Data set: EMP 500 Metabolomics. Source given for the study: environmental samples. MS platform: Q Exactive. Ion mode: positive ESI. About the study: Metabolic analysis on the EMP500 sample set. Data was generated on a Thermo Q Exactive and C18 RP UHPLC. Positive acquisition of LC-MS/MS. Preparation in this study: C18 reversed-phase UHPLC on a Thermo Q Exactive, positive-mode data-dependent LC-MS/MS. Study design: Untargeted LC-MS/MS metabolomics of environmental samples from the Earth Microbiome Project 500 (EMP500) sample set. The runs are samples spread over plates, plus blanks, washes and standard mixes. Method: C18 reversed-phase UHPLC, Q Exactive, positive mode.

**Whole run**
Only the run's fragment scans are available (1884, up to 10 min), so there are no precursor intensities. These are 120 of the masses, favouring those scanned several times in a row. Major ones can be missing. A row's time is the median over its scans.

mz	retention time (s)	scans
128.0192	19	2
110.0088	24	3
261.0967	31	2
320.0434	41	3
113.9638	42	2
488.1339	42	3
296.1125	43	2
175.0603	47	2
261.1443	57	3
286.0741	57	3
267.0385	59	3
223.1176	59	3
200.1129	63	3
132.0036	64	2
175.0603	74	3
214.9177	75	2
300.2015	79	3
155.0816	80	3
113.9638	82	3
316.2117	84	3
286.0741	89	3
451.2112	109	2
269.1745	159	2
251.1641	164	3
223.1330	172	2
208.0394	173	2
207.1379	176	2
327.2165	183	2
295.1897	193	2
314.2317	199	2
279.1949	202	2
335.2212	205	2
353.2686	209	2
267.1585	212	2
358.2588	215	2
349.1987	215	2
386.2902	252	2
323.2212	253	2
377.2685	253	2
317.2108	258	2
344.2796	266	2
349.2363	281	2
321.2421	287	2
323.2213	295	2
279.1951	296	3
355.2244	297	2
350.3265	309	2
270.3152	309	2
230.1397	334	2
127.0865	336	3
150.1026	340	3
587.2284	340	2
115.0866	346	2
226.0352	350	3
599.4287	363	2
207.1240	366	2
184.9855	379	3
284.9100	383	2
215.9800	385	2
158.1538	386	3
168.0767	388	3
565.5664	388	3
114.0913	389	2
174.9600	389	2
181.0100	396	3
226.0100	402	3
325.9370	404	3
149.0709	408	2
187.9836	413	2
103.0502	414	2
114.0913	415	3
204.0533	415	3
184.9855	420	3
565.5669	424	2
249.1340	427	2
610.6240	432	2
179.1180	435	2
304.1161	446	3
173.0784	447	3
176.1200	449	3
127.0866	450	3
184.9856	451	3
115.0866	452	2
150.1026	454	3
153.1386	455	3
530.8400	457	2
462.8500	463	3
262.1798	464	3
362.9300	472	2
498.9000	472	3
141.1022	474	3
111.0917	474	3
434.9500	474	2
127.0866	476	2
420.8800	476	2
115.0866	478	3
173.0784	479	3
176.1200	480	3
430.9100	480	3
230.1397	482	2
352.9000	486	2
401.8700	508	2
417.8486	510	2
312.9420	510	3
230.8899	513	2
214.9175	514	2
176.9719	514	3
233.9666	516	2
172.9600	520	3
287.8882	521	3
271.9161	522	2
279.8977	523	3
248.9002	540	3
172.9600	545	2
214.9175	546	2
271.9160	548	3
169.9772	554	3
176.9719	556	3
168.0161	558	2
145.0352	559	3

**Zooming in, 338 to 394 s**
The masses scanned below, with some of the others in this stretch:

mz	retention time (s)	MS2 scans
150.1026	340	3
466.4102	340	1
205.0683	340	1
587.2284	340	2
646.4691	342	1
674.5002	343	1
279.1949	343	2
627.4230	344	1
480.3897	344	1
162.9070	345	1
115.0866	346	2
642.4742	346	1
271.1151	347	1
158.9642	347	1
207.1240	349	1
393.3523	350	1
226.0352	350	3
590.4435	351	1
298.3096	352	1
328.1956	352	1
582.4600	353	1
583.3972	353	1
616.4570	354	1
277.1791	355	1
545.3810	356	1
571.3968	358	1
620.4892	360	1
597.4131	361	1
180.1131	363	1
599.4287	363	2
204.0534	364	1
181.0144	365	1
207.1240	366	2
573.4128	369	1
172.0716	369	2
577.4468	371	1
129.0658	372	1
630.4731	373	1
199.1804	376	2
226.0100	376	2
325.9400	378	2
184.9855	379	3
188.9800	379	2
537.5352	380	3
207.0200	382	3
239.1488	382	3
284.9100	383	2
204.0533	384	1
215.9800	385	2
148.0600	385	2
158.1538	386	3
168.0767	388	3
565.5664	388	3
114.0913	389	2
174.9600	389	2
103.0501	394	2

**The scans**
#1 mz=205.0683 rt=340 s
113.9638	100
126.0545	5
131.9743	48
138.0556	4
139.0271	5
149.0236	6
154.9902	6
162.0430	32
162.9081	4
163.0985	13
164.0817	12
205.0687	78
Ion formula C6H14NaO6+; adduct and structure open. Another ion of the same compound would help confirm this. Some main peaks are unassigned, so the spectrum may be mixed.

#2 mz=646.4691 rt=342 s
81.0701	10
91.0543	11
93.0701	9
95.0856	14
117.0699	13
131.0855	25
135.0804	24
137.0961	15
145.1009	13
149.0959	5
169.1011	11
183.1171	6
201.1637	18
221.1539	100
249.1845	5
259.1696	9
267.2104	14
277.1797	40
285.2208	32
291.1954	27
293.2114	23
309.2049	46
Tentative formulas, best first: C38H64NO7+, score 0.54. Under C38H64NO7+: peaks explained: 309.2049 C18H29O4+, 293.2114 C18H29O3+, 291.1954 C18H27O3+, 285.2208 C20H29O+, 277.1797 C17H25O3+, 267.2104 C20H27+, 259.1696 C17H23O2+, 249.1845 C16H25O2+, 221.1539 C14H21O2+, 201.1637 C15H21+, 183.1171 C14H15+, 169.1011 C13H13+, 149.0959 C10H13O+, 145.1009 C11H13+, 137.0961 C9H13O+, 135.0804 C9H11O+, 131.0855 C10H11+, 117.0699 C9H9+, 95.0856 C7H11+, 93.0701 C7H9+, 91.0543 C7H7+, 81.0701 C6H9+.

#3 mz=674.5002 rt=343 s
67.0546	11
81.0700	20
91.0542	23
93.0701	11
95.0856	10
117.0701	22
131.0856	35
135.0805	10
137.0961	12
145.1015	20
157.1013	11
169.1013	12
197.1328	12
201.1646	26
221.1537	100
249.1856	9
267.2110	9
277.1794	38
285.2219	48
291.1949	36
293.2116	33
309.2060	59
Tentative formulas, best first: C40H68NO7+, score 0.61. Under C40H68NO7+: fragments: 309.2060 C18H29O4+, 293.2116 C18H29O3+, 291.1949 C18H27O3+, 285.2219 C20H29O+, 277.1794 C17H25O3+, 267.2110 C20H27+, 249.1856 C16H25O2+, 221.1537 C14H21O2+, 201.1646 C15H21+, 197.1328 C15H17+, 169.1013 C13H13+, 157.1013 C12H13+, 145.1015 C11H13+, 137.0961 C9H13O+, 135.0805 C9H11O+, 131.0856 C10H11+, 117.0701 C9H9+, 95.0856 C7H11+, 93.0701 C7H9+, 91.0542 C7H7+, 81.0700 C6H9+, 67.0546 C5H7+.

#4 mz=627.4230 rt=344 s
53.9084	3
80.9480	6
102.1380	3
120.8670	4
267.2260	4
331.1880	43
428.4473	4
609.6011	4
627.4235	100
Best ion formula, uncertain: C36H60NaO7+. Confidence 0.51.
Peaks: m/z 627.4235 C36H60NaO7+ precursor | m/z 331.1880 C18H28NaO4+

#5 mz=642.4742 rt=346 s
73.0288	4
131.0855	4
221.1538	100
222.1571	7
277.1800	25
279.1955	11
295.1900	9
Tentative formulas, best first: C39H64NO6+, score 0.47.

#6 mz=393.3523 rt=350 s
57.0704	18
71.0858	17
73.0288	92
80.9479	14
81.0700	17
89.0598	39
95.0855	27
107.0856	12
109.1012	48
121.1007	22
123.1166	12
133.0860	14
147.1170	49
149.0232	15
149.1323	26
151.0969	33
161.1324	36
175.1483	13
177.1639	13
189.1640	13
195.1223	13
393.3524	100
Fragments with one fitting formula: 161.1324 C12H17+, 149.1323 C11H17+, 147.1170 C11H15+, 123.1166 C9H15+, 121.1007 C9H13+, 109.1012 C8H13+, 107.0856 C8H11+, 95.0855 C7H11+, 89.0598 C4H9O2+, 81.0700 C6H9+, 73.0288 C3H5O2+, 71.0858 C5H11+, 57.0704 C4H9+. Possible markers: 89.0598 (polyethylene glycol unit).

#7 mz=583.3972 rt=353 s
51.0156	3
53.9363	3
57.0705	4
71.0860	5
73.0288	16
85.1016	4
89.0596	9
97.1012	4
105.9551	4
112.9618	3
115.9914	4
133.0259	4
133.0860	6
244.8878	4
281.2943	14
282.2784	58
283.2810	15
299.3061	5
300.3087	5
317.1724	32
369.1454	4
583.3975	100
Best ion formula, uncertain: C34H56NaO6+. This scan alone may not settle the call.

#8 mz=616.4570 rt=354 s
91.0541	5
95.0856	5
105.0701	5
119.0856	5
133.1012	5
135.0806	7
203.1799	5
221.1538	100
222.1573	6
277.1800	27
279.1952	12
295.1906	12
Best ion formula, uncertain: C37H62NO6+. Confidence 0.51.
Peaks: m/z 295.1906 C17H27O4+ | m/z 279.1952 C17H27O3+ | m/z 277.1800 C17H25O3+ | m/z 221.1538 C14H21O2+ | m/z 203.1799 C15H23+ | m/z 135.0806 C9H11O+ | m/z 133.1012 C10H13+ | m/z 119.0856 C9H11+ | m/z 105.0701 C8H9+ | m/z 95.0856 C7H11+ | m/z 91.0541 C7H7+

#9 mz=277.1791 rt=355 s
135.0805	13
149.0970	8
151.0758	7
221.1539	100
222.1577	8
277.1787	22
Best ion formula, uncertain: C17H25O3+. Confidence 0.79.
Peaks: m/z 277.1787 C17H25O3+ precursor | m/z 221.1539 C14H21O2+ | m/z 151.0758 C9H11O2+ | m/z 149.0970 C10H13O+ | m/z 135.0805 C9H11O+

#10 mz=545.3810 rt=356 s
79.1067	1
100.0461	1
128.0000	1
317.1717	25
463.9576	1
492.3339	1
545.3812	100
Best ion formula, uncertain: C28H58KO7+. Another ion of the same compound would help confirm this. Confidence 0.55.
Peaks: m/z 545.3812 C28H58KO7+ precursor | m/z 317.1717 C14H30KO5+

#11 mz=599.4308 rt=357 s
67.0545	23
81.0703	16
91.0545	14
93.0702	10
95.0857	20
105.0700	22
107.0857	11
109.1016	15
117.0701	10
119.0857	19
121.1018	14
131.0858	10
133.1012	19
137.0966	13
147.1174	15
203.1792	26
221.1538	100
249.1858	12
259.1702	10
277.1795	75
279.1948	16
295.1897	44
Tentative formulas, best first: C37H59O6+, score 0.75. Under C37H59O6+: assigned product ions: 295.1897 C17H27O4+, 279.1948 C17H27O3+, 277.1795 C17H25O3+, 259.1702 C17H23O2+, 249.1858 C16H25O2+, 221.1538 C14H21O2+, 203.1792 C15H23+, 147.1174 C11H15+, 137.0966 C9H13O+, 133.1012 C10H13+, 131.0858 C10H11+, 121.1018 C9H13+, 119.0857 C9H11+, 117.0701 C9H9+, 109.1016 C8H13+, 107.0857 C8H11+, 105.0700 C8H9+, 95.0857 C7H11+, 93.0702 C7H9+, 91.0545 C7H7+, 81.0703 C6H9+, 67.0545 C5H7+.

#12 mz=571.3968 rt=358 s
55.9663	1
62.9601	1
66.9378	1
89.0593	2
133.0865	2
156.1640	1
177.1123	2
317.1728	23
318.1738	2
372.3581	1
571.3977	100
Fragments with one fitting formula: 133.0865 C6H13O3+, 89.0593 C4H9O2+. Tentative formulas, best first: C30H60KO7+, score 0.31.

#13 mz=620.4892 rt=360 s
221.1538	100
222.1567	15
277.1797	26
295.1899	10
Best ion formula, uncertain: C37H66NO6+. Confidence 0.79.
Peaks: m/z 295.1899 C17H27O4+ | m/z 277.1797 C17H25O3+ | m/z 221.1538 C14H21O2+

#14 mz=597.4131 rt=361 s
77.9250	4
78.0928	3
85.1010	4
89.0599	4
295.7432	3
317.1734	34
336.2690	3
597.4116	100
Fragments with one fitting formula: 89.0599 C4H9O2+, 85.1010 C6H13+.

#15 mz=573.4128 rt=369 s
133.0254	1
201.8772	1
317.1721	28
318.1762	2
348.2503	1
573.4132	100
Best ion formula, uncertain: C33H58NaO6+. Confidence 0.74.
Peaks: m/z 573.4132 C33H58NaO6+ precursor | m/z 317.1721 C17H26NaO4+ | m/z 133.0254 C6H6NaO2+

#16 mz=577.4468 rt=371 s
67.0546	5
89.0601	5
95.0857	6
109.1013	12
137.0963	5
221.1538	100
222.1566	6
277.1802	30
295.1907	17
Best ion formula, uncertain: C35H61O6+. Confidence 0.79.
Peaks: m/z 295.1907 C17H27O4+ | m/z 277.1802 C17H25O3+ | m/z 221.1538 C14H21O2+ | m/z 137.0963 C9H13O+ | m/z 109.1013 C8H13+ | m/z 95.0857 C7H11+ | m/z 67.0546 C5H7+

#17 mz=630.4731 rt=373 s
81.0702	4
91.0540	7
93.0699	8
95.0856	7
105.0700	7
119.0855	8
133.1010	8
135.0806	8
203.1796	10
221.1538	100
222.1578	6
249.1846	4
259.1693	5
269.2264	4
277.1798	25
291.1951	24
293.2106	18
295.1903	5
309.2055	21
Best ion formula, uncertain: C38H64NO6+. Confidence 0.63.
Peaks: m/z 309.2055 C18H29O4+ | m/z 295.1903 C17H27O4+ | m/z 293.2106 C18H29O3+ | m/z 291.1951 C18H27O3+ | m/z 277.1798 C17H25O3+ | m/z 269.2264 C20H29+ | m/z 259.1693 C17H23O2+ | m/z 249.1846 C16H25O2+ | m/z 221.1538 C14H21O2+ | m/z 203.1796 C15H23+ | m/z 135.0806 C9H11O+ | m/z 133.1010 C10H13+ | m/z 119.0855 C9H11+ | m/z 105.0700 C8H9+ | m/z 95.0856 C7H11+ | m/z 93.0699 C7H9+ | m/z 91.0540 C7H7+ | m/z 81.0702 C6H9+

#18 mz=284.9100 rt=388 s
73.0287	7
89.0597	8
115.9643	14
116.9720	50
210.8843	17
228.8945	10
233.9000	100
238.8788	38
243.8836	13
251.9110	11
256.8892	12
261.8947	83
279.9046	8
Reads as inorganic or metal-containing ion. Confidence 0.80.

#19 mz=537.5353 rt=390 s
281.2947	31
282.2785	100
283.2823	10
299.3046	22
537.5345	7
Tentatively N-[2-(hexadecanoylamino)ethyl]hexadecanamide, CCCCCCCCCCCCCCCC(=O)NCCNC(=O)CCCCCCCCCCCCCCC or a related isomer (C34H68N2O2, [M+H]+). Confidence 0.68.
Peaks: m/z 537.5345 C34H69N2O2+ precursor | m/z 299.3046 C18H39N2O+ | m/z 282.2785 C18H36NO+ | m/z 281.2947 C18H37N2+

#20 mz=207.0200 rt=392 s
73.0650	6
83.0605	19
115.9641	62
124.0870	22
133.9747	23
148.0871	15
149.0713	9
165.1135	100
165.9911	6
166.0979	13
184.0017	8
No confident match or formula.

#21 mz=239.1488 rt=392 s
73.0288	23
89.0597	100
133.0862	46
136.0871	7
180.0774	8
[M+H]+ of C10H22O6; best candidate, uncertain: pentaethylene glycol, OCCOCCOCCOCCOCCO. Confidence 0.65.
Structure candidates for C10H22O6 [M+H]+, most likely first: pentaethylene glycol, OCCOCCOCCOCCOCCO, p=0.65 | something else, p=0.35
Peaks: m/z 133.0862 C6H13O3+ | m/z 89.0597 C4H9O2+ | m/z 73.0288 C3H5O2+

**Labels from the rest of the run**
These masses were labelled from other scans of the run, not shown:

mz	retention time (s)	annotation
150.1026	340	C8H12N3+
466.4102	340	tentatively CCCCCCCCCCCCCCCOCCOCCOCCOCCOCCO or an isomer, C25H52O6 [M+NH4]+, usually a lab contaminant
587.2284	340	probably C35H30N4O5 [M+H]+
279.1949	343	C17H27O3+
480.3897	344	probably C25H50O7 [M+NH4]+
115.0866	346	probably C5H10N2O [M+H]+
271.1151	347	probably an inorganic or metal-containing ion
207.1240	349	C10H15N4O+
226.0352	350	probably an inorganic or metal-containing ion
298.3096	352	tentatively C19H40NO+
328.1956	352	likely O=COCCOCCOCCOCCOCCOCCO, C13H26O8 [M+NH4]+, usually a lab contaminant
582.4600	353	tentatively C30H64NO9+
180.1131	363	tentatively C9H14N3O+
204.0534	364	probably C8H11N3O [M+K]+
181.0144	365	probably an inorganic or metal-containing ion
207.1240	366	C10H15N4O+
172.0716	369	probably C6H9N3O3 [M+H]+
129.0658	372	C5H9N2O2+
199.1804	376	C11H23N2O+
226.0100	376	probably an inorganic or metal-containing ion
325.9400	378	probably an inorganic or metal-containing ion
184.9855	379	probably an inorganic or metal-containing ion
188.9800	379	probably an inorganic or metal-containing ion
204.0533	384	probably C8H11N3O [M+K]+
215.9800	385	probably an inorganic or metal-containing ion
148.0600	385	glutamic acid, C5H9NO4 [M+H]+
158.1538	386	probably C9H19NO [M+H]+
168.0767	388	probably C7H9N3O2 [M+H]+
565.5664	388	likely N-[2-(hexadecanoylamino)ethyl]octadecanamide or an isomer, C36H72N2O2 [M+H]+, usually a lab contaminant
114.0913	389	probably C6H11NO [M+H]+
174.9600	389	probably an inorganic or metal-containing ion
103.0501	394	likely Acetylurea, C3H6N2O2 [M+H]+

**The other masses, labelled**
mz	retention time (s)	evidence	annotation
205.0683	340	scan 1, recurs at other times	probably C6H14NaO6+ (the spectrum may be mixed) (perhaps background, or a peak's tail)
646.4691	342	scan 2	not assigned
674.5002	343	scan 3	not assigned
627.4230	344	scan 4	tentatively C36H60NaO7+
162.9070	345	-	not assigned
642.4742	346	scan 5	not assigned
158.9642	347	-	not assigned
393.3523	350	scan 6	not assigned
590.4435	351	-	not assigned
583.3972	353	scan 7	tentatively C34H56NaO6+
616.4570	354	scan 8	tentatively C37H62NO6+
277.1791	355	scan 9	tentatively C17H25O3+
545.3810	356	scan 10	tentatively C28H58KO7+
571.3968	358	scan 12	not assigned
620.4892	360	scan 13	tentatively C37H66NO6+
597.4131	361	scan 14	not assigned
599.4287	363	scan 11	not assigned
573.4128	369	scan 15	tentatively C33H58NaO6+
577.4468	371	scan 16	tentatively C35H61O6+
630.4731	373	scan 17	tentatively C38H64NO6+
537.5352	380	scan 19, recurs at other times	tentatively N-[2-(hexadecanoylamino)ethyl]hexadecanamide or an isomer, C34H68N2O2 [M+H]+, usually a lab contaminant (perhaps background, or a peak's tail)
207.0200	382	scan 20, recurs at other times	not assigned (perhaps background, or a peak's tail)
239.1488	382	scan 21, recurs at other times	tentatively pentaethylene glycol, C10H22O6 [M+H]+, usually a lab contaminant (perhaps background, or a peak's tail)
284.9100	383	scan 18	probably an inorganic or metal-containing ion